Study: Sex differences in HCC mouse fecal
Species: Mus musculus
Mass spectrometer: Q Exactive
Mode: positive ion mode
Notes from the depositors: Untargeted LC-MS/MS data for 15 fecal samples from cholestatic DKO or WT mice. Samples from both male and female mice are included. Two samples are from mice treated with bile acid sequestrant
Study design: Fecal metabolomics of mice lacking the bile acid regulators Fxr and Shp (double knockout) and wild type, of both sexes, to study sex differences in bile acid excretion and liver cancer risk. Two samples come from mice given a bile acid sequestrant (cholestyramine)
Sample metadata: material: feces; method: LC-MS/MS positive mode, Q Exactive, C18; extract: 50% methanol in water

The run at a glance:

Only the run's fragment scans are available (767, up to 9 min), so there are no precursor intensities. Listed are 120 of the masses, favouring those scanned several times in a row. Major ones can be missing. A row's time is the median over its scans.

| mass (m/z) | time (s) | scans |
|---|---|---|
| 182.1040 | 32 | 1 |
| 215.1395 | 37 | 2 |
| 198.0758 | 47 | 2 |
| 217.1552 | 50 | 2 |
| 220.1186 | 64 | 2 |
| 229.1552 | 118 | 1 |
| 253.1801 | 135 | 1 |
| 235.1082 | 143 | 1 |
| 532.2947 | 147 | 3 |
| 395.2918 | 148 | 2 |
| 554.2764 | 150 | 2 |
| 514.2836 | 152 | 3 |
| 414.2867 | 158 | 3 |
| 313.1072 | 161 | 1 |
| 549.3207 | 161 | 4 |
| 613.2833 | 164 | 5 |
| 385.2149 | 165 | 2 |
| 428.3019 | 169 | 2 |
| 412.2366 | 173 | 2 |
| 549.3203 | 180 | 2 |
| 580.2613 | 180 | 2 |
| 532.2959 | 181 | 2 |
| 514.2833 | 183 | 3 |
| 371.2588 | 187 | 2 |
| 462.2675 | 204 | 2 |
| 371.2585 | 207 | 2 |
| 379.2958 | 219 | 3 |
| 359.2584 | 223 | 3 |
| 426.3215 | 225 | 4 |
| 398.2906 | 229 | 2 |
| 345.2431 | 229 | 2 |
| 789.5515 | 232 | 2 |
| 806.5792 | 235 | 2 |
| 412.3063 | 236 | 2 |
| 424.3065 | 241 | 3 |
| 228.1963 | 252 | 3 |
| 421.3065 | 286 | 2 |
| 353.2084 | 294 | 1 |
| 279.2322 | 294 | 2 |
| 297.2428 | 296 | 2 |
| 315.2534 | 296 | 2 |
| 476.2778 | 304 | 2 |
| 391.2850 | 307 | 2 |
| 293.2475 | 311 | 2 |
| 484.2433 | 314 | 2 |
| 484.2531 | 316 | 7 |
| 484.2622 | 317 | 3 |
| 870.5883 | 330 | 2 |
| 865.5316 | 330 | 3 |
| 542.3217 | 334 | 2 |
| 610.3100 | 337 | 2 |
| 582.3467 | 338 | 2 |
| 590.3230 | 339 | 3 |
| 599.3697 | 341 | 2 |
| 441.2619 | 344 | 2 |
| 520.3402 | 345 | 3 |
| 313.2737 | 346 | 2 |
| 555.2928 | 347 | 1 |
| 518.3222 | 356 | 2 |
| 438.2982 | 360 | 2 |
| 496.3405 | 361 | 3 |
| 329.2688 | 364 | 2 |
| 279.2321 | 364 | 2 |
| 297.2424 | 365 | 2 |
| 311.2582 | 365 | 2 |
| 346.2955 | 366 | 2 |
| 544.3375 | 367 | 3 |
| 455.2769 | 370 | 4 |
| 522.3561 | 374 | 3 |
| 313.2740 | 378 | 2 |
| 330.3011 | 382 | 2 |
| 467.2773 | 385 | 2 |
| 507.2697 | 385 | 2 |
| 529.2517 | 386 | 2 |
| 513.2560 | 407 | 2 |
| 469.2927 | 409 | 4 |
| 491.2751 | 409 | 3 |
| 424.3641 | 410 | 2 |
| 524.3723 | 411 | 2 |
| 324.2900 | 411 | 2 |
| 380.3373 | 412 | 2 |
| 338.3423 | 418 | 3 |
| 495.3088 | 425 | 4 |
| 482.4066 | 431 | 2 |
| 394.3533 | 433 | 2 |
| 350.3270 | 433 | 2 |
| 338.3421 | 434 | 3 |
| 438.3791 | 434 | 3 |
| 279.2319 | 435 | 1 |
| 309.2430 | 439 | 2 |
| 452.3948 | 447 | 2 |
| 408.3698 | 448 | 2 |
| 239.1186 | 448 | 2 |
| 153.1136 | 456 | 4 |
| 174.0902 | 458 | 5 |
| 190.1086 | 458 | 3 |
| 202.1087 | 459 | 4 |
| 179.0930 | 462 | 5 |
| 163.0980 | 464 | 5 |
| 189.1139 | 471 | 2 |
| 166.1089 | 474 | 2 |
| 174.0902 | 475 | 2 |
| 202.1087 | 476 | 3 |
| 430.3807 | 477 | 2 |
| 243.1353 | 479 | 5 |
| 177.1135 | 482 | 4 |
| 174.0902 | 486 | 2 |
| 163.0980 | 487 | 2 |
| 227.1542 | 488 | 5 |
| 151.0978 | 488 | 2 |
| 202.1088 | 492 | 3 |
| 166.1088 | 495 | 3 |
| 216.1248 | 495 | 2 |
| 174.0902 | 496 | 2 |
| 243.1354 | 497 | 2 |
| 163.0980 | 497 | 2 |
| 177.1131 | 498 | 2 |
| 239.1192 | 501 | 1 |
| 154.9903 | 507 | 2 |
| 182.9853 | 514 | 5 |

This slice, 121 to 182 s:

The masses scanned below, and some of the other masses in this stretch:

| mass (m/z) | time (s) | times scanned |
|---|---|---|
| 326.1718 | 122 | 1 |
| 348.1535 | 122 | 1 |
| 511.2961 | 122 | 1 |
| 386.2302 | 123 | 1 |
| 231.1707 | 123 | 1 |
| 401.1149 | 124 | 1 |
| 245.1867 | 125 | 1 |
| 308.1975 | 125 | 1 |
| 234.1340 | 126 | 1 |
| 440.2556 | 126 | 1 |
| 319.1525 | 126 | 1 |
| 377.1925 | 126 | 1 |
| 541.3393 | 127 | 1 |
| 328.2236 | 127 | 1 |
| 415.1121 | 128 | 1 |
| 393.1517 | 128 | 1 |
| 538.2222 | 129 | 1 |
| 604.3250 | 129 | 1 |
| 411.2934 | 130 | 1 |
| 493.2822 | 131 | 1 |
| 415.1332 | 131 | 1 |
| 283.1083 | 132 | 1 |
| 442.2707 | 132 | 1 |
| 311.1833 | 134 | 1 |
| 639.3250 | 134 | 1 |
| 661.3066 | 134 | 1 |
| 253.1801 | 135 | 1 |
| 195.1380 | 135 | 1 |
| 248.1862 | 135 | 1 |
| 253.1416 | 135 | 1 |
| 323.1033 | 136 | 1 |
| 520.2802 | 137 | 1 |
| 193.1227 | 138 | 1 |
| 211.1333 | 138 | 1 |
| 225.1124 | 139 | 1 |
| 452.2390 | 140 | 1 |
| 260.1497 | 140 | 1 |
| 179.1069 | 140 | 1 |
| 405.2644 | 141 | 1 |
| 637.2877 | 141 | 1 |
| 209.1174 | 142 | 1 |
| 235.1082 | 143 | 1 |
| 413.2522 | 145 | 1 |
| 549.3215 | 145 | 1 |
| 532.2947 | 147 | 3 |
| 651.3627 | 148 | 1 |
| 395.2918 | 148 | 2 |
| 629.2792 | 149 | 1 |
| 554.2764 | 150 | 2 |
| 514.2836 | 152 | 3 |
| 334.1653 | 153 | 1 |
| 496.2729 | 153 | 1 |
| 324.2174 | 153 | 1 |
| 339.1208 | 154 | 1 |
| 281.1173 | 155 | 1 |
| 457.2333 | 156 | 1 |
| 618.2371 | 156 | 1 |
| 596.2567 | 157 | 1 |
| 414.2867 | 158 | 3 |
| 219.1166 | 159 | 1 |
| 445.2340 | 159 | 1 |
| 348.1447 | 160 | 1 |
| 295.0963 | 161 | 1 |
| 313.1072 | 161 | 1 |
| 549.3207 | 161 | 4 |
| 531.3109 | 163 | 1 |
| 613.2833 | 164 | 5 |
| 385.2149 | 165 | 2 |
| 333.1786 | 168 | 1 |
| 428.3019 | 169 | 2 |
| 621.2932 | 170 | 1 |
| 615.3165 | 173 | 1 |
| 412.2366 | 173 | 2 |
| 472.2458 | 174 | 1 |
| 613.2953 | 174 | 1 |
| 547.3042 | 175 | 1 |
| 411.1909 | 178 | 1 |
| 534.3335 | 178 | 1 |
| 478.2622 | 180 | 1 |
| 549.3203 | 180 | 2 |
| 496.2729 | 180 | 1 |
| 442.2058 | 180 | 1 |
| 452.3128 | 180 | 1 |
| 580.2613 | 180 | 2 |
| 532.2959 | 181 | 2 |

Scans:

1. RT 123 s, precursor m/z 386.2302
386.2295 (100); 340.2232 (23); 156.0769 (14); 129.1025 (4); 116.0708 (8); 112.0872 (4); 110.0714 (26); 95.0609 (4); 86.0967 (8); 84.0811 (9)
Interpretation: Best ion formula, uncertain: C18H32N3O6+. Confidence 0.68.
Peaks:
  84.0811 C5H10N+
  86.0967 C5H12N+
  95.0609 C5H7N2+
  110.0714 C5H8N3+
  112.0872 C5H10N3+
  116.0708 C5H10NO2+
  129.1025 C6H13N2O+
  156.0769 C6H10N3O2+
  340.2232 C17H30N3O4+
  386.2295 C18H32N3O6+ precursor

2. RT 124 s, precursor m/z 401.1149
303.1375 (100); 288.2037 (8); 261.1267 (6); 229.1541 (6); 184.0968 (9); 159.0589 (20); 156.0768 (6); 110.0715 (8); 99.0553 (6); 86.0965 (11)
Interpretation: Likely formula C13H25N2O8PS ([M+H]+, ion C13H26N2O8PS+). Confidence 0.83.
Ranked candidates for C13H25N2O8PS [M+H]+:
  S-acetylphosphopantotheine, CC(=O)SCCNC(=O)CCNC(=O)C(O)C(C)(C)COP(=O)(O)O 0.43
  none of these 0.57
Peaks:
  86.0965 C5H12N+
  99.0553 C4H7N2O+
  159.0589 C6H11N2OS+
  184.0968 C9H14NO3+
  229.1541 C11H21N2O3+
  261.1267 C11H21N2O3S+
  303.1375 C13H23N2O4S+

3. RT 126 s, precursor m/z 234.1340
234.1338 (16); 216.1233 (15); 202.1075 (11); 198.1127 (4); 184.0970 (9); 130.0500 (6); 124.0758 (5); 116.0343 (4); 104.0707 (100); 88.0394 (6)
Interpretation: Tentatively Methyl pantothenate, COC(=O)CCNC(=O)C(O)C(C)(C)CO (C10H19NO5, [M+H]+). Confidence 0.65. Likely class: Carboxylic acids and derivatives.
Ranked candidates for C10H19NO5 [M+H]+:
  Methyl pantothenate, COC(=O)CCNC(=O)C(O)C(C)(C)CO 0.65
  none of these 0.35
Peaks:
  88.0394 C3H6NO2+
  104.0707 C4H10NO2+
  124.0758 C7H10NO+
  130.0500 C5H8NO3+
  184.0970 C9H14NO3+
  198.1127 C10H16NO3+
  202.1075 C9H16NO4+
  216.1233 C10H18NO4+
  234.1338 C10H20NO5+ precursor

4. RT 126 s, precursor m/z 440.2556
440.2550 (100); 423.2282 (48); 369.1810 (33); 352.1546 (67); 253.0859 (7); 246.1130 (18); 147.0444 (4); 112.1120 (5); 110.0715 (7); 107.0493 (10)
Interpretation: Best ion formula, uncertain: C25H34N3O4+. A better scan would help confirm this. Confidence 0.58.
Ranked candidates for C25H33N3O4 [M+H]+:
  NCCCCN(CCCNC(=O)CCc1ccc(O)cc1)C(=O)C=Cc1ccc(O)cc1 (in silico) 0.07
  O=C(C=Cc1ccc(O)cc1)NCCCCNCCCNC(=O)CCc1ccc(O)cc1 (in silico) 0.05
  none of these 0.88
Peaks:
  107.0493 C7H7O+
  110.0715 C5H8N3+
  112.1120 C7H14N+
  147.0444 C9H7O2+
  246.1130 C14H16NO3+
  253.0859 C16H13O3+
  352.1546 C21H22NO4+
  369.1810 C21H25N2O4+
  423.2282 C25H31N2O4+
  440.2550 C25H34N3O4+ precursor

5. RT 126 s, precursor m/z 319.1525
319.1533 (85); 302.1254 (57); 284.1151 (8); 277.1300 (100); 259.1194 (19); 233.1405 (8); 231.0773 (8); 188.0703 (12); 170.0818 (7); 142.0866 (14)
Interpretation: Best ion formula, uncertain: C14H19N6O3+. Confidence 0.77.
Peaks:
  142.0866 C7H12NO2+
  170.0818 C8H12NO3+
  188.0703 C11H10NO2+
  231.0773 C12H11N2O3+
  233.1405 C12H17N4O+
  259.1194 C13H15N4O2+
  277.1300 C13H17N4O3+
  284.1151 C14H14N5O2+
  302.1254 C14H16N5O3+
  319.1533 C14H19N6O3+ precursor

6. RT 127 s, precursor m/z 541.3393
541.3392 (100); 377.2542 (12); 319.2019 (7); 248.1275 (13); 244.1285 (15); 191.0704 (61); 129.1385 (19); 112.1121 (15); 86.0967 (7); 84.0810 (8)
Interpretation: Likely formula C30H44N4O5 ([M+H]+, ion C30H45N4O5+). Confidence 0.86.
Peaks:
  84.0810 C5H10N+
  86.0967 C5H12N+
  112.1121 C7H14N+
  129.1385 C7H17N2+
  191.0704 C11H11O3+
  319.2019 C18H27N2O3+
  377.2542 C20H33N4O3+
  541.3392 C30H45N4O5+ precursor

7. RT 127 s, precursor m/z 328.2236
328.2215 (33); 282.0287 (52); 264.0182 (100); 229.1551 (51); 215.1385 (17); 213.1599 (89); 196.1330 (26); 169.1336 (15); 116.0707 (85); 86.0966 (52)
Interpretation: Likely formula C16H29N3O4 ([M+H]+, ion C16H30N3O4+). Confidence 0.79.
Ranked candidates for C16H29N3O4 [M+H]+:
  Leu-Val-Pro, CC(C)CC(N)C(=O)NC(C(=O)N1CCCC1C(=O)O)C(C)C 0.08
  Val-Leu-Pro, CC(C)CC(NC(=O)C(N)C(C)C)C(=O)N1CCCC1C(=O)O 0.06
  Ile-Val-Pro, CCC(C)C(N)C(=O)NC(C(=O)N1CCCC1C(=O)O)C(C)C 0.06
  Val-Ile-Pro, CCC(C)C(NC(=O)C(N)C(C)C)C(=O)N1CCCC1C(=O)O 0.03
  none of these 0.77
Peaks:
  86.0966 C5H12N+
  116.0707 C5H10NO2+
  169.1336 C9H17N2O+
  196.1330 C11H18NO2+
  213.1599 C11H21N2O2+
  215.1385 C10H19N2O3+
  229.1551 C11H21N2O3+
  328.2215 C16H30N3O4+ precursor

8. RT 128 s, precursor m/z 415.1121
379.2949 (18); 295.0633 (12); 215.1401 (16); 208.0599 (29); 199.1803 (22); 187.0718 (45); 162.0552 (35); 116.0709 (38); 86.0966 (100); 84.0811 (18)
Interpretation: Fragments with one fitting formula: 116.0709 C5H10NO2+, 86.0966 C5H12N+, 84.0811 C5H10N+.

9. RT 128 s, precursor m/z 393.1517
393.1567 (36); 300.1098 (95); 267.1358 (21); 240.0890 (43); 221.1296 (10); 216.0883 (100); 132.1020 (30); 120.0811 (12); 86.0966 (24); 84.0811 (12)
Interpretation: Fragments with one fitting formula: 132.1020 C6H14NO2+, 120.0811 C8H10N+, 86.0966 C5H12N+, 84.0811 C5H10N+.

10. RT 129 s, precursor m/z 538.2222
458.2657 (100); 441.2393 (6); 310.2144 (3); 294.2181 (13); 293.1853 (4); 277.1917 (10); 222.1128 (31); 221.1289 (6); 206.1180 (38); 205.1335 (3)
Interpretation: Likely formula C25H35N3O8S ([M+H]+, ion C25H36N3O8S+). Confidence 0.85.
Peaks:
  206.1180 C12H16NO2+
  221.1289 C12H17N2O2+
  222.1128 C12H16NO3+
  277.1917 C16H25N2O2+
  294.2181 C16H28N3O2+
  441.2393 C25H33N2O5+
  458.2657 C25H36N3O5+

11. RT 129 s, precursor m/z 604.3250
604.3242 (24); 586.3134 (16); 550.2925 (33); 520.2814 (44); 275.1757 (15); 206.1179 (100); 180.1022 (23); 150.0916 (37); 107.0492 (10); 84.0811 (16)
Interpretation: Best ion formula, uncertain: C31H46N3O9+. Confidence 0.59.
Ranked candidates for C31H45N3O9 [M+H]+:
  O=C(CCc1ccc(O)cc1)NCCCN(CCCCNCC(=O)C(O)C(O)C(O)CO)C(=O)CCc1ccc(O)cc1 (in silico) 0.14
  none of these 0.86
Peaks:
  84.0811 C5H10N+
  107.0492 C7H7O+
  150.0916 C9H12NO+
  180.1022 C10H14NO2+
  206.1179 C12H16NO2+
  275.1757 C16H23N2O2+
  520.2814 C30H38N3O5+
  550.2925 C31H40N3O6+
  586.3134 C31H44N3O8+
  604.3242 C31H46N3O9+ precursor

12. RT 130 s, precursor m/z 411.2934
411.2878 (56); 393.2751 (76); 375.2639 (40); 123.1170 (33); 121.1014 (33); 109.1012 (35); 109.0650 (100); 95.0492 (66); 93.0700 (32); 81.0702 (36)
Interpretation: Fragments with one fitting formula: 123.1170 C9H15+, 121.1014 C9H13+, 109.1012 C8H13+, 109.0650 C7H9O+, 95.0492 C6H7O+, 93.0700 C7H9+, 81.0702 C6H9+.

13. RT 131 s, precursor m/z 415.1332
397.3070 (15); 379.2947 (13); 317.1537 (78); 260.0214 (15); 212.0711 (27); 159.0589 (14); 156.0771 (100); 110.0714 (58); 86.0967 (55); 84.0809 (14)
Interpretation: Fragments with one fitting formula: 156.0771 C6H10N3O2+, 110.0714 C5H8N3+, 86.0967 C5H12N+, 84.0809 C5H10N+.

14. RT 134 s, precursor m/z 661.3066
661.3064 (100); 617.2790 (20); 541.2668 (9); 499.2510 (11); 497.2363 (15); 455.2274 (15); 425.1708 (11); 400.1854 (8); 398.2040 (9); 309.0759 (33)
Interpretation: Likely formula C30H46N4O11 ([M+Na]+, ion C30H46N4NaO11+). This ion alone may not settle the call. Confidence 0.90.
Peaks:
  400.1854 C19H27N3NaO5+
  499.2510 C23H40NaO10+
  617.2790 C28H42N4NaO10+
  661.3064 C30H46N4NaO11+ precursor

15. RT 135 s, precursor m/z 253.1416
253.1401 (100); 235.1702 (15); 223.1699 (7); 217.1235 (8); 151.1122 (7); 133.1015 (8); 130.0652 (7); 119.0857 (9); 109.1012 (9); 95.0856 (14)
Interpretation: Likely formula C12H22O4 ([M+Na]+, ion C12H22NaO4+). This ion alone may not settle the call. Confidence 0.92.
Peaks:
  95.0856 C7H11+
  109.1012 C8H13+
  119.0857 C9H11+
  133.1015 C10H13+
  151.1122 C10H15O+
  253.1401 C12H22NaO4+ precursor

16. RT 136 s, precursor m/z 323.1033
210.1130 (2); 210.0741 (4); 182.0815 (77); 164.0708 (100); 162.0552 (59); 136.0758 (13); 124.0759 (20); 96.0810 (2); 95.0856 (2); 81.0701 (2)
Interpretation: Possibly a dimer of the ion at 162.0552. Formula candidates: C18H15N2O4+ 0.74. Top candidate: [M+H]+ of C18H14N2O4. Assuming C18H15N2O4+: fragments: 164.0708 C9H10NO2+, 162.0552 C9H8NO2+, 136.0758 C8H10NO+.

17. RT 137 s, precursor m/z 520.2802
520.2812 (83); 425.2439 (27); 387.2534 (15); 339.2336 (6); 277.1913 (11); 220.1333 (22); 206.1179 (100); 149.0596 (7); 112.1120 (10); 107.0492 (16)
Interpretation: Fragments with one fitting formula: 112.1120 C7H14N+, 107.0492 C7H7O+.

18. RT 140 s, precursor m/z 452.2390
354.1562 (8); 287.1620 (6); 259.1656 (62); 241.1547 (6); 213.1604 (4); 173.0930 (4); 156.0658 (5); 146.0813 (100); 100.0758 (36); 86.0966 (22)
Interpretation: Likely formula C22H33N3O7 ([M+H]+, ion C22H34N3O7+). Confidence 0.89.
Peaks:
  86.0966 C5H12N+
  100.0758 C5H10NO+
  146.0813 C6H12NO3+
  156.0658 C7H10NO3+
  173.0930 C7H13N2O3+
  241.1547 C12H21N2O3+
  259.1656 C12H23N2O4+
  354.1562 C17H24NO7+

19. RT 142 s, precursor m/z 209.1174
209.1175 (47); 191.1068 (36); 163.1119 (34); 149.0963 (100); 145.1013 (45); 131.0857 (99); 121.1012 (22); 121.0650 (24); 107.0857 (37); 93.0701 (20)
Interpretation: [M+H-H2O]+ of C12H18O4; a weak lead is 12-hydroxyjasmonic acid, O=C(O)CC1CCC(=O)C1CC=CCCO or something close to it. Confidence 0.65.
Ranked candidates for C12H18O4 [M+H-H2O]+:
  12-hydroxyjasmonic acid, O=C(O)CC1CCC(=O)C1CC=CCCO 0.23
  4'-hydroxyjasmonic acid, CC(O)C=CCC1C(=O)CCC1CC(=O)O 0.06
  none of these 0.71
Peaks:
  93.0701 C7H9+
  107.0857 C8H11+
  121.0650 C8H9O+
  121.1012 C9H13+
  131.0857 C10H11+
  145.1013 C11H13+
  149.0963 C10H13O+
  163.1119 C11H15O+
  191.1068 C12H15O2+
  209.1175 C12H17O3+ precursor

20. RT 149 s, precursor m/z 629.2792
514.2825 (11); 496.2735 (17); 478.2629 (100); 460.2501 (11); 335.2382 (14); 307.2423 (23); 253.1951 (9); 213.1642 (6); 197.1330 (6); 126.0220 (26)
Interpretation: Likely formula C26H45NO11S2 ([M+NH4]+, ion C26H49N2O11S2+).

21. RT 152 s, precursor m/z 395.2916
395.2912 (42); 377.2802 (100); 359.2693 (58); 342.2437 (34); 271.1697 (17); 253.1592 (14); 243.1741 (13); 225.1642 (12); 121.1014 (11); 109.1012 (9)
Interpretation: Likely formula C22H38N2O4 ([M+H]+, ion C22H39N2O4+). Confidence 0.90.
Peaks:
  109.1012 C8H13+
  121.1014 C9H13+
  342.2437 C22H32NO2+
  359.2693 C22H35N2O2+
  377.2802 C22H37N2O3+
  395.2912 C22H39N2O4+ precursor

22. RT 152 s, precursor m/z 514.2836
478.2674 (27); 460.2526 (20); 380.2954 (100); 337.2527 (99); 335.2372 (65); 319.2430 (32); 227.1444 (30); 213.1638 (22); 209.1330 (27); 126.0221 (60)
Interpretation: Ion formula C26H44NO7S+; adduct and structure open. Confidence 0.93.
Peaks:
  126.0221 C2H8NO3S+
  209.1330 C16H17+
  213.1638 C16H21+
  319.2430 C24H31+
  335.2372 C24H31O+
  337.2527 C24H33O+
  460.2526 C26H38NO4S+

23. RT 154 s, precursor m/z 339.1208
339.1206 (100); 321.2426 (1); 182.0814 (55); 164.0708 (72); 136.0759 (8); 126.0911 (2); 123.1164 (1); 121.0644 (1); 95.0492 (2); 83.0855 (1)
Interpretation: Ion formula C18H20NaO5+; adduct and structure open. This ion alone may not settle the call. Much of the strong signal is not assigned to this ion.

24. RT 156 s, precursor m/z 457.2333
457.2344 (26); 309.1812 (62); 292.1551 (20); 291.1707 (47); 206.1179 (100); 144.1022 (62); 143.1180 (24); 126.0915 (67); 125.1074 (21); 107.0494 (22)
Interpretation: Best ion formula, uncertain: C25H33N2O6+. Confidence 0.50.
Ranked candidates for C25H32N2O6 [M+H]+:
  O=C(O)CCCN(CCCNC(=O)CCc1ccc(O)cc1)C(=O)CCc1ccc(O)cc1 (in silico) 0.12
  none of these 0.88
Peaks:
  107.0494 C7H7O+
  125.1074 C7H13N2+
  126.0915 C7H12NO+
  143.1180 C7H15N2O+
  144.1022 C7H14NO2+
  206.1179 C12H16NO2+
  291.1707 C16H23N2O3+
  292.1551 C16H22NO4+
  309.1812 C16H25N2O4+
  457.2344 C25H33N2O6+ precursor

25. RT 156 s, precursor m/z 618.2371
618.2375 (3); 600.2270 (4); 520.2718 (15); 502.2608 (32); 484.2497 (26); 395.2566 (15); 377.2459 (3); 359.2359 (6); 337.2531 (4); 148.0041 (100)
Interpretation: [M+Na]+ of C26H45NO10S2; a weak lead is 3-Sulfocholyltaurine, CC(CCC(=O)NCCS(=O)(=O)O)C1CCC2C3C(O)CC4CC(OS(=O)(=O)O)CCC4(C)C3CC(O)C12C or something close to it. Confidence 0.51.
Ranked candidates for C26H45NO10S2 [M+Na]+:
  3-Sulfocholyltaurine, CC(CCC(=O)NCCS(=O)(=O)O)C1CCC2C3C(O)CC4CC(OS(=O)(=O)O)CCC4(C)C3CC(O)C12C 0.14
  CC(CCC(=O)NCCS(=O)(=O)O)C1CCC2C3C(OS(=O)(=O)O)CC4CC(O)CCC4(C)C3CC(O)C12C 0.09
  CC(CCC(=O)NCCS(=O)(=O)O)C1CCC2C3C(OS(=O)(=O)O)C(O)C4CC(O)CCC4(C)C3CCC12C 0.07
  none of these 0.70
Peaks:
  484.2497 C25H40O7S+•
  502.2608 C25H42O8S+•
  520.2718 C26H43NNaO6S+
  618.2375 C26H45NNaO10S2+ precursor

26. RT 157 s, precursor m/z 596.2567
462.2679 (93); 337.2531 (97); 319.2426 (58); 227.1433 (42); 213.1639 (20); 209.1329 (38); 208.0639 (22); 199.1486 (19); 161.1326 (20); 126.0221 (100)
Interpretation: Comes out with scan 25, and together they fit one molecule, C26H45NO10S2, as [M+Na]+ there and [M+H]+ here. [M+H]+ of C26H45NO10S2; a weak lead is 3-Sulfocholyltaurine, CC(CCC(=O)NCCS(=O)(=O)O)C1CCC2C3C(O)CC4CC(OS(=O)(=O)O)CCC4(C)C3CC(O)C12C or something close to it. Confidence 0.52. Likely class: Steroids and steroid derivatives.
Ranked candidates for C26H45NO10S2 [M+H]+:
  3-Sulfocholyltaurine, CC(CCC(=O)NCCS(=O)(=O)O)C1CCC2C3C(O)CC4CC(OS(=O)(=O)O)CCC4(C)C3CC(O)C12C 0.40
  CC(CCC(=O)NCCS(=O)(=O)O)C1CCC2C3C(OS(=O)(=O)O)CC4CC(O)CCC4(C)C3CC(O)C12C 0.13
  CC(CCC(=O)NCCS(=O)(=O)O)C1CCC2C3C(OS(=O)(=O)O)C(O)C4CC(O)CCC4(C)C3CCC12C 0.06
  none of these 0.41
Peaks:
  126.0221 C2H8NO3S+
  161.1326 C12H17+
  199.1486 C15H19+
  208.0639 C7H14NO4S+
  209.1329 C16H17+
  213.1639 C16H21+
  227.1433 C16H19O+
  319.2426 C24H31+
  337.2531 C24H33O+

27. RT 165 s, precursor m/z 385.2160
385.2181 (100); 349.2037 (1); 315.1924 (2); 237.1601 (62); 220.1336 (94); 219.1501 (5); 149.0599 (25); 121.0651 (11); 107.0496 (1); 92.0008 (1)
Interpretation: Formula candidates: C19H33N2O4S+ 0.84. Top candidate: [M+H]+ of C19H32N2O4S. Assuming C19H33N2O4S+: assigned ions: 237.1601 C13H21N2O2+, 220.1336 C13H18NO2+, 219.1501 C13H19N2O+, 149.0599 C9H9O2+, 121.0651 C8H9O+.

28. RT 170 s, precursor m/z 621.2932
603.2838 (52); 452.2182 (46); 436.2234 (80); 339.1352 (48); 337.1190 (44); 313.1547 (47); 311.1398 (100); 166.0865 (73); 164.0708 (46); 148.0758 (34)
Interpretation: Likely formula C33H40N4O8 ([M+H]+, ion C33H41N4O8+). Confidence 0.97.
Peaks:
  148.0758 C9H10NO+
  164.0708 C9H10NO2+
  166.0865 C9H12NO2+
  311.1398 C18H19N2O3+
  313.1547 C18H21N2O3+
  337.1190 C19H17N2O4+
  339.1352 C19H19N2O4+
  436.2234 C25H30N3O4+
  452.2182 C25H30N3O5+
  603.2838 C33H39N4O7+

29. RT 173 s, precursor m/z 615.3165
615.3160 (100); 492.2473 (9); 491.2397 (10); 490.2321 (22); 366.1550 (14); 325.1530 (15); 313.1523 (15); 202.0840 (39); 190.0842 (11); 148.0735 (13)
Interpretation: Likely formula C33H44N4O6 ([M+Na]+, ion C33H44N4NaO6+). Confidence 0.97.
Ranked candidates for C33H44N4O6 [M+Na]+:
  Urobilinogen, CCC1=C(C)C(Cc2[nH]c(Cc3[nH]c(CC4NC(=O)C(C)=C4CC)c(C)c3CCC(=O)O)c(CCC(=O)O)c2C)NC1=O 0.47
  CCC1=C(C)C(Cc2[nH]c(Cc3[nH]c(CC4NC(=O)C(CC)=C4C)c(C)c3CCC(=O)O)c(CCC(=O)O)c2C)NC1=O 0.07
  none of these 0.46
Peaks:
  148.0735 C7H11NNaO+
  190.0842 C9H13NNaO2+
  202.0840 C10H13NNaO2+
  325.1530 C17H22N2NaO3+
  490.2321 C26H33N3NaO5+
  492.2473 C26H35N3NaO5+
  615.3160 C33H44N4NaO6+ precursor

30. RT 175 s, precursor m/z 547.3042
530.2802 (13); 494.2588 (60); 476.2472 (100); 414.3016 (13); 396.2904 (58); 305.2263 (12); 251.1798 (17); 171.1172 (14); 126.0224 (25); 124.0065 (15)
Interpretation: Fragments with one fitting formula: 171.1172 C13H15+.

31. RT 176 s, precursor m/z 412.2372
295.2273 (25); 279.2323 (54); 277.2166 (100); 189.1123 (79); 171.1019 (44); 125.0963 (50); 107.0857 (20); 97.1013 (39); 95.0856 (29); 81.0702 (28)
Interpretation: Best ion formula, uncertain: C18H38NO7S+. Confidence 0.72.
Peaks:
  81.0702 C6H9+
  95.0856 C7H11+
  97.1013 C7H13+
  107.0857 C8H11+
  125.0963 C8H13O+
  171.1019 C9H15O3+
  189.1123 C9H17O4+

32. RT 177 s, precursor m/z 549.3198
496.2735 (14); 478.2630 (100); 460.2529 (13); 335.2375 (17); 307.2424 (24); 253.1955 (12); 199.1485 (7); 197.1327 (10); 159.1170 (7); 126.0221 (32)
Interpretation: Likely formula C26H45NO8S ([M+NH4]+, ion C26H49N2O8S+). Confidence 0.71.
Ranked candidates for C26H45NO8S [M+NH4]+:
  CC(CC(O)C(=O)NCCS(=O)(=O)O)C1CCC2C3C(O)CC4CC(O)CCC4(C)C3CC(O)C12C 0.11
  CC(CC(O)C(=O)NCCS(=O)(=O)O)C1CC(O)C2C3C(O)CC4CC(O)CCC4(C)C3CCC12C 0.03
  none of these 0.86
Peaks:
  126.0221 C2H8NO3S+
  159.1170 C12H15+
  197.1327 C15H17+
  199.1485 C15H19+
  253.1955 C19H25+
  460.2529 C26H38NO4S+
  478.2630 C26H40NO5S+
  496.2735 C26H42NO6S+

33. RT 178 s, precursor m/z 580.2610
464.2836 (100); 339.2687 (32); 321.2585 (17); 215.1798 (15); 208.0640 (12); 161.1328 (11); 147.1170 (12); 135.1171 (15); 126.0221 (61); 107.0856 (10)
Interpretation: [M+H]+ of C26H45NO9S2; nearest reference CC(CCC(=O)NCCS(=O)(=O)O)C1CCC2C3CCC4CC(OS(=O)(=O)O)CCC4(C)C3CC(O)C12C, or a close isomer. Alternative with the same formula: CC(CCC(=O)NCCS(=O)(=O)O)C1CCC2C3C(O)CC4CC(OS(=O)(=O)O)CCC4(C)C3CCC12C.
Peaks:
  107.0856 C8H11+
  126.0221 C2H8NO3S+
  135.1171 C10H15+
  147.1170 C11H15+
  161.1328 C12H17+
  208.0640 C7H14NO4S+
  215.1798 C16H23+
  321.2585 C24H33+
  339.2687 C24H35O+

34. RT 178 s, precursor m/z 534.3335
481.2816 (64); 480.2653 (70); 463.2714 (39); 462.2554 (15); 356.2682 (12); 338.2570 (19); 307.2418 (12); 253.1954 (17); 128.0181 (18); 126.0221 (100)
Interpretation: Unknown.

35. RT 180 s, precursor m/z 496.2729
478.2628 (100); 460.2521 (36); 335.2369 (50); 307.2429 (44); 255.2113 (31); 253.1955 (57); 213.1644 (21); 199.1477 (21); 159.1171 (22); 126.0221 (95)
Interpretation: Appears at about the same time as scan 32, and together they fit one molecule, C26H45NO8S, as [M+NH4]+ there and [M+H-2H2O]+ here. So this ion is probably C26H42NO6S+.
Peaks:
  126.0221 C2H8NO3S+
  159.1171 C12H15+
  199.1477 C15H19+
  213.1644 C16H21+
  253.1955 C19H25+
  255.2113 C19H27+
  307.2429 C23H31+
  335.2369 C24H31O+
  460.2521 C26H38NO4S+
  478.2628 C26H40NO5S+

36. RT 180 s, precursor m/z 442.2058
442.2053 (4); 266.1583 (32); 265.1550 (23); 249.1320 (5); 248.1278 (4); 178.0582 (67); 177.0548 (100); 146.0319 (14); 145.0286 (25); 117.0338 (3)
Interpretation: Likely Diferuloyl putrescine, COc1cc(C=CC(=O)NCCCCNC(=O)C=Cc2ccc(O)c(OC)c2)ccc1O (C24H28N2O6, [M+H]+). The selected precursor is its M+1 isotope peak. Confidence 0.78.

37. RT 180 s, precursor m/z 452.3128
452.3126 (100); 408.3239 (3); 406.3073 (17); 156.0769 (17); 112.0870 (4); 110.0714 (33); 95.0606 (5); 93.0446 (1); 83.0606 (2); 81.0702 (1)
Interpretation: Likely formula C24H41N3O5 ([M+H]+, ion C24H42N3O5+). Confidence 0.91.
Ranked candidates for C24H41N3O5 [M+H]+:
  O=C(O)CCCCCCCCCCCCCCCCC(=O)NC(Cc1cnc[nH]1)C(=O)O (in silico) 0.09
  O=C(CCCCCCCC1OC1CCCCCCCCO)NC(Cc1cnc[nH]1)C(=O)O (in silico) 0.05
  none of these 0.86
Peaks:
  83.0606 C4H7N2+
  93.0446 C5H5N2+
  95.0606 C5H7N2+
  110.0714 C5H8N3+
  112.0870 C5H10N3+
  156.0769 C6H10N3O2+
  406.3073 C23H40N3O3+
  408.3239 C23H42N3O3+
  452.3126 C24H42N3O5+ precursor

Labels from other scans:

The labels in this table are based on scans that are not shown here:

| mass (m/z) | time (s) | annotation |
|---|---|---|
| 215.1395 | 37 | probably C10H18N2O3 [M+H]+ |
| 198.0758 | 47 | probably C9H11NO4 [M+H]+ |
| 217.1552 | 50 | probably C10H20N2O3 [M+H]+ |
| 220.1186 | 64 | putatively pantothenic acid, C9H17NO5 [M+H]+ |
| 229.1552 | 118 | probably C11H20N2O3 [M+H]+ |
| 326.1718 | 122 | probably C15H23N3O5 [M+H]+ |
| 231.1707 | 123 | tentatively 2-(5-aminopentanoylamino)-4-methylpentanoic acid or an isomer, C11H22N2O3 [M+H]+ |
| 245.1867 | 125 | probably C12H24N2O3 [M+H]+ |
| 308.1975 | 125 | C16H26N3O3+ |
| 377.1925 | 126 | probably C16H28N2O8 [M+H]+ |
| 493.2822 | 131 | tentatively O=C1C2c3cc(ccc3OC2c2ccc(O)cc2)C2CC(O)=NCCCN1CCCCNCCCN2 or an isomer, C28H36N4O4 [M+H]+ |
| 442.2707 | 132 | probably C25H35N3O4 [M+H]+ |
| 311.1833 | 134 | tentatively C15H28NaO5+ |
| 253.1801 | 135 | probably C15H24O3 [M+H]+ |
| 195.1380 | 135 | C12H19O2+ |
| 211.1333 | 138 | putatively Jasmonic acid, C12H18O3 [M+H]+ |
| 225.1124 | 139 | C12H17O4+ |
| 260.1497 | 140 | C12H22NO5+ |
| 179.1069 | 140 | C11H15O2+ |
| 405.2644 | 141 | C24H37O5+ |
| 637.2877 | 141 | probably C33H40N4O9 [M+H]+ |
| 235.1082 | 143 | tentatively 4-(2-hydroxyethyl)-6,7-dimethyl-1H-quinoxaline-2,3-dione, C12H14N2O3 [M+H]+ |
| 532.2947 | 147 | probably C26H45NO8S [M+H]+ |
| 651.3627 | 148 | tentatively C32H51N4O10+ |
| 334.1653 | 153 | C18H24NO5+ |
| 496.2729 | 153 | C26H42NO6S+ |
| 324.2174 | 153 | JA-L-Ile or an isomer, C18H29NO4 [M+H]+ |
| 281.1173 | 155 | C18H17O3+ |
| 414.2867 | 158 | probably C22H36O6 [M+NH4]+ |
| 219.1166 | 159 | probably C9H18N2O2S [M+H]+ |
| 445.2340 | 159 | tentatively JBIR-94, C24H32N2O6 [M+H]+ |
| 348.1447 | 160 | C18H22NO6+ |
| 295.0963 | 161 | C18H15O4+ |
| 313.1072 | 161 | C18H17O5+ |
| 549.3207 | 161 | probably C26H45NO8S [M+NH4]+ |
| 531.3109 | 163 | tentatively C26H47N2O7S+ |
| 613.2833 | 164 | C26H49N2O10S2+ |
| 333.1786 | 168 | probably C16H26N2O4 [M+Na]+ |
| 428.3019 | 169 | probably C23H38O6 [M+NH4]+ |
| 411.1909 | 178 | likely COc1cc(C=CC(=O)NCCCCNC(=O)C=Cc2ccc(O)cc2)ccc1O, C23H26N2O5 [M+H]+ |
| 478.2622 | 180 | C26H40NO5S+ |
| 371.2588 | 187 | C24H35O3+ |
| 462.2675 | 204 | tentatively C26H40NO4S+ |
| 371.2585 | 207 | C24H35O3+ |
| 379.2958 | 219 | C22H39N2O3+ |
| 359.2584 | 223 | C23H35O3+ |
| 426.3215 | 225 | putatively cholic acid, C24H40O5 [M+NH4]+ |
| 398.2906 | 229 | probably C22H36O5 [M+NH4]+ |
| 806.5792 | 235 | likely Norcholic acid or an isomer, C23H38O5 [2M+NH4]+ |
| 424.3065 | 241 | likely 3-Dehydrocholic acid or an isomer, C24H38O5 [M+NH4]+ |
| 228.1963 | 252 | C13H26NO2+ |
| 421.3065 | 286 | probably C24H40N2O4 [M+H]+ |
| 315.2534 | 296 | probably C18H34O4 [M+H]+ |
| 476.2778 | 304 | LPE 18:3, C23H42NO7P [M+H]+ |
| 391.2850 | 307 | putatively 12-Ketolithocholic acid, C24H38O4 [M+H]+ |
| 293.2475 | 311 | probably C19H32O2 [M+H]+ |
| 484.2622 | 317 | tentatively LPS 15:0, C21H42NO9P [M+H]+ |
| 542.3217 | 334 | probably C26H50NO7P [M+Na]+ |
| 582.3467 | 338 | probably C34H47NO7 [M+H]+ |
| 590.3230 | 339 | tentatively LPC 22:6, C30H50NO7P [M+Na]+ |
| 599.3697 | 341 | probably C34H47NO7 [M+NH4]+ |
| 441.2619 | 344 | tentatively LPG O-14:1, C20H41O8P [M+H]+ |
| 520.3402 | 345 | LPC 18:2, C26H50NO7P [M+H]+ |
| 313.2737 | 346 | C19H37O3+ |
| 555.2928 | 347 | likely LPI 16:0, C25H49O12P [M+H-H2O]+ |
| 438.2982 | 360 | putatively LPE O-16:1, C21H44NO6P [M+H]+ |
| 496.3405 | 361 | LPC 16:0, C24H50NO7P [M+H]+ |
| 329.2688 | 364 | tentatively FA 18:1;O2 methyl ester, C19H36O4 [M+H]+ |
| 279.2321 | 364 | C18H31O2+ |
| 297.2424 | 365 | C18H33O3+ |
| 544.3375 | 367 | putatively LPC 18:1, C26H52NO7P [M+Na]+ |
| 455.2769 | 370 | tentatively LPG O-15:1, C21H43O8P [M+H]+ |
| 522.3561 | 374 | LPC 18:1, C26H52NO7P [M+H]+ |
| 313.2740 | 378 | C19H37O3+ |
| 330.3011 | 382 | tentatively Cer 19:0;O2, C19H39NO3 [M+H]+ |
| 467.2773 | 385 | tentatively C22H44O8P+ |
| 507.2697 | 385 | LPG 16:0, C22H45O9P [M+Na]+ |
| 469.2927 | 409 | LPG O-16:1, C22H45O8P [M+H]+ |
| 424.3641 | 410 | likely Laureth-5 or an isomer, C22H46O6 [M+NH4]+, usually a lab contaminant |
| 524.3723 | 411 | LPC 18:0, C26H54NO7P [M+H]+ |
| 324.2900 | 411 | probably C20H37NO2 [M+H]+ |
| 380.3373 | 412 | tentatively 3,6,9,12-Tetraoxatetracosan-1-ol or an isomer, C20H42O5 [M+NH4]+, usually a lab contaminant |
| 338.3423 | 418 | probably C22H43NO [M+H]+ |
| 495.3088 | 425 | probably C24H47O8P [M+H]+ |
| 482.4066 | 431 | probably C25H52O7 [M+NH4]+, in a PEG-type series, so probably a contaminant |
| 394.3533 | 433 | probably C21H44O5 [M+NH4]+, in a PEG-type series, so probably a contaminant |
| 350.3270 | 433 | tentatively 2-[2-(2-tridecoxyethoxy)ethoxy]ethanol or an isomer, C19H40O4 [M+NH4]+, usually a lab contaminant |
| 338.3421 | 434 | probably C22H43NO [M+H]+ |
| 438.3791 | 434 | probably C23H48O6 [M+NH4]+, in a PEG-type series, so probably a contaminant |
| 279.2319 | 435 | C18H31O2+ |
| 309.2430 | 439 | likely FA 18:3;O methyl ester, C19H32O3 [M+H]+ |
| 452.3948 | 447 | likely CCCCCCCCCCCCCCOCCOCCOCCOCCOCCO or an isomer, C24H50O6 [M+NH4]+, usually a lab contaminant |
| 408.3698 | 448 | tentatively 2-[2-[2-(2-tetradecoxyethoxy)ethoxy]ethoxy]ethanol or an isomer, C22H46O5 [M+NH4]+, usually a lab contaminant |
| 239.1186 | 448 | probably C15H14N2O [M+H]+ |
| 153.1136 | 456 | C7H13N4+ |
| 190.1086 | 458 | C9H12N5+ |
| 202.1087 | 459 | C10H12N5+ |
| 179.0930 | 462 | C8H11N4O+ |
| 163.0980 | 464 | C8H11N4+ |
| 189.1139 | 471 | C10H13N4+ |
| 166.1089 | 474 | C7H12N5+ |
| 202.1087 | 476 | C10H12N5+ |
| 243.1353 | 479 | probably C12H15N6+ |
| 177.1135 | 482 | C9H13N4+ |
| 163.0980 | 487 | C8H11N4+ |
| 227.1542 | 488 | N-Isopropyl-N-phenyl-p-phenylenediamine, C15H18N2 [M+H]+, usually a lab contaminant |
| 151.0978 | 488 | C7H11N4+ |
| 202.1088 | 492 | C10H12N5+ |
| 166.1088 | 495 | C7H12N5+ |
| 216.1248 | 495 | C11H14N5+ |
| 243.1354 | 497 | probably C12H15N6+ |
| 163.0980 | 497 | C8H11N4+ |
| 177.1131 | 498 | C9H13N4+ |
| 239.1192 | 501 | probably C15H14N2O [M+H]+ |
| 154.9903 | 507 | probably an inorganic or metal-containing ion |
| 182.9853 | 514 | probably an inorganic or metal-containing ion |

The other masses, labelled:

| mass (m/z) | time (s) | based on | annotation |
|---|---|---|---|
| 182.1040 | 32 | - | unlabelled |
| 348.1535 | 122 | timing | probably [M+Na]+ of the molecule that gives 326.1718 (C15H23N3O5) |
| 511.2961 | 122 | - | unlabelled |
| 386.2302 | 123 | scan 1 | tentatively C18H32N3O6+ |
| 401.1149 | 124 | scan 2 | probably C13H25N2O8PS [M+H]+ |
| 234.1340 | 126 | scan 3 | tentatively Methyl pantothenate, C10H19NO5 [M+H]+ |
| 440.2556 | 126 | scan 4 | tentatively C25H34N3O4+ |
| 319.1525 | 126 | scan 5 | tentatively C14H19N6O3+ |
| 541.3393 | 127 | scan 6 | probably C30H44N4O5 [M+H]+ |
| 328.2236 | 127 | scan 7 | probably C16H29N3O4 [M+H]+ |
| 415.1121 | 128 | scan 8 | unlabelled |
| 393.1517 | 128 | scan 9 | unlabelled |
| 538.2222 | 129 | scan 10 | probably C25H35N3O8S [M+H]+ |
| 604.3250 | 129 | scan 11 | tentatively C31H46N3O9+ |
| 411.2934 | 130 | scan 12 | unlabelled |
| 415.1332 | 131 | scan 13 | unlabelled |
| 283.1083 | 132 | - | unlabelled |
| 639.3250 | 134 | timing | probably [M+H]+ of the molecule that gives 661.3066 (C30H46N4O11) |
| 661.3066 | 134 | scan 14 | probably C30H46N4O11 [M+Na]+ |
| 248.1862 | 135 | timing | probably [M+NH4]+ of the molecule that gives 253.1416 (C12H22O4) |
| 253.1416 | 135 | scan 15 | probably C12H22O4 [M+Na]+ |
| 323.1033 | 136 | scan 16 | unlabelled |
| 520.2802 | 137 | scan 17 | unlabelled |
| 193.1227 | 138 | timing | probably [M+H-H2O]+ of the molecule that gives 211.1333 (putatively Jasmonic acid) |
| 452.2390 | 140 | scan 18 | probably C22H33N3O7 [M+H]+ |
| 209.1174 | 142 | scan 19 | tentatively 12-hydroxyjasmonic acid or an isomer, C12H18O4 [M+H-H2O]+ |
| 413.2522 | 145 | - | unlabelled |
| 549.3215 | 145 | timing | probably [M+NH4]+ of the molecule that gives 532.2947 (C26H45NO8S) |
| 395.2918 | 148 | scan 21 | probably C22H38N2O4 [M+H]+ |
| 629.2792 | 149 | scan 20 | probably C26H45NO11S2 [M+NH4]+ |
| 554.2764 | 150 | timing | probably [M+Na]+ of the molecule that gives 532.2947 (C26H45NO8S) |
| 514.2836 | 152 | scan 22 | C26H44NO7S+ |
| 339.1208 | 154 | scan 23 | probably C18H20NaO5+ (the spectrum may be mixed) |
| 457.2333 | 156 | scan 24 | tentatively C25H33N2O6+ |
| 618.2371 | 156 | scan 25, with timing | probably [M+Na]+ of the molecule that gives 596.2567 (tentatively 3-Sulfocholyltaurine or an isomer) |
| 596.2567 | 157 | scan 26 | tentatively 3-Sulfocholyltaurine or an isomer, C26H45NO10S2 [M+H]+ |
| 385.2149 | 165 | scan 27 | unlabelled |
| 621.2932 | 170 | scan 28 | probably C33H40N4O8 [M+H]+ |
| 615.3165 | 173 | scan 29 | probably C33H44N4O6 [M+Na]+ |
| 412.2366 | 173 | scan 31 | tentatively C18H38NO7S+ |
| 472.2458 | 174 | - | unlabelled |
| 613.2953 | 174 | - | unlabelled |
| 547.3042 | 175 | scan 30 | unlabelled |
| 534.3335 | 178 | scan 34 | unlabelled |
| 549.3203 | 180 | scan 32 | probably C26H45NO8S [M+NH4]+ |
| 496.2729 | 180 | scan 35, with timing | probably [M+H-2H2O]+ of the molecule that gives 549.3203 (C26H45NO8S) |
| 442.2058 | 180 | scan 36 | perhaps an isotope peak of C24H29N2O6+ |
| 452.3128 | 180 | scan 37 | probably C24H41N3O5 [M+H]+ |
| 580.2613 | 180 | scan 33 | tentatively CC(CCC(=O)NCCS(=O)(=O)O)C1CCC2C3CCC4CC(OS(=O)(=O)O)CCC4(C)C3CC(O)C12C or an isomer, C26H45NO9S2 [M+H]+ |
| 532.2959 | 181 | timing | probably [M+H]+ of the molecule that gives 549.3203 (C26H45NO8S) |
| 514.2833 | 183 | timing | probably [M+H-H2O]+ of the molecule that gives 549.3203 (C26H45NO8S) |
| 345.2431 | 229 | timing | probably [M+H-2H2O]+ of the molecule that gives 398.2906 (C22H36O5) |
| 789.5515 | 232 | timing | probably [2M+H]+ of the molecule that gives 806.5792 (likely Norcholic acid or an isomer) |
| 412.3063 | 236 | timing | probably [M+NH4]+ of the molecule that gives 806.5792 (likely Norcholic acid or an isomer) |
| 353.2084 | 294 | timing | probably [M+K]+ of the molecule that gives 315.2534 (C18H34O4) |
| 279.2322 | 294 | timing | probably [M+H-2H2O]+ of the molecule that gives 315.2534 (C18H34O4) |
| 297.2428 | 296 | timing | probably [M+H-H2O]+ of the molecule that gives 315.2534 (C18H34O4) |
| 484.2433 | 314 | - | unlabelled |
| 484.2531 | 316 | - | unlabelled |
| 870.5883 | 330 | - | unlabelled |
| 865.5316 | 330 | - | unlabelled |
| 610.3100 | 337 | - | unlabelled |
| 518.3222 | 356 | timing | probably [M+Na]+ of the molecule that gives 496.3405 (LPC 16:0) |
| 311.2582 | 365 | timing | probably [M+H-H2O]+ of the molecule that gives 329.2688 (tentatively FA 18:1;O2 methyl ester) |
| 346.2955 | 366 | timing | probably [M+NH4]+ of the molecule that gives 329.2688 (tentatively FA 18:1;O2 methyl ester) |
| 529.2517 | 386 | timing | probably [M+2Na-H]+ of the molecule that gives 507.2697 (LPG 16:0) |
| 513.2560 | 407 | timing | probably [M+2Na-H]+ of the molecule that gives 469.2927 (LPG O-16:1) |
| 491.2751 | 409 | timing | probably [M+Na]+ of the molecule that gives 469.2927 (LPG O-16:1) |
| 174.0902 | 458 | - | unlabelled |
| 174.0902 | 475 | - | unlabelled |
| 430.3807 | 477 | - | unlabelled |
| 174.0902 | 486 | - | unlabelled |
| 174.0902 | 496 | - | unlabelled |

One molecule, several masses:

- At 122 s, 2 masses probably come from one molecule, C15H23N3O5: 326.1718 [M+H]+ and 348.1535 [M+Na]+.
- At 134 s, 2 masses probably come from one molecule, C30H46N4O11: 661.3066 [M+Na]+ and 639.3250 [M+H]+.
- At 135 s, 2 masses probably come from one molecule, C12H22O4: 253.1416 [M+Na]+ and 248.1862 [M+NH4]+.
- At 138 s, 2 masses probably come from one molecule, putatively Jasmonic acid (C12H18O3): 211.1333 [M+H]+ and 193.1227 [M+H-H2O]+.
- At 147 s, 3 masses probably come from one molecule, C26H45NO8S: 532.2947 [M+H]+, 554.2764 [M+Na]+ and 549.3215 [M+NH4]+.
- At 157 s, 2 masses probably come from one molecule, tentatively 3-Sulfocholyltaurine or an isomer (C26H45NO10S2): 596.2567 [M+H]+ and 618.2371 [M+Na]+.
- At 180 s, 4 masses probably come from one molecule, C26H45NO8S: 549.3203 [M+NH4]+, 532.2959 [M+H]+, 514.2833 [M+H-H2O]+ and 496.2729 [M+H-2H2O]+.
- At 229 s, 2 masses probably come from one molecule, C22H36O5: 398.2906 [M+NH4]+ and 345.2431 [M+H-2H2O]+.
- At 235 s, 3 masses probably come from one molecule, likely Norcholic acid or an isomer (C23H38O5): 806.5792 [2M+NH4]+, 412.3063 [M+NH4]+ and 789.5515 [2M+H]+.
- At 296 s, 4 masses probably come from one molecule, C18H34O4: 315.2534 [M+H]+, 353.2084 [M+K]+, 297.2428 [M+H-H2O]+ and 279.2322 [M+H-2H2O]+.
- At 361 s, 2 masses probably come from one molecule, LPC 16:0 (C24H50NO7P): 496.3405 [M+H]+ and 518.3222 [M+Na]+.
- At 364 s, 3 masses probably come from one molecule, tentatively FA 18:1;O2 methyl ester (C19H36O4): 329.2688 [M+H]+, 346.2955 [M+NH4]+ and 311.2582 [M+H-H2O]+.
- At 385 s, 2 masses probably come from one molecule, LPG 16:0 (C22H45O9P): 507.2697 [M+Na]+ and 529.2517 [M+2Na-H]+.
- At 409 s, 3 masses probably come from one molecule, LPG O-16:1 (C22H45O8P): 469.2927 [M+H]+, 491.2751 [M+Na]+ and 513.2560 [M+2Na-H]+.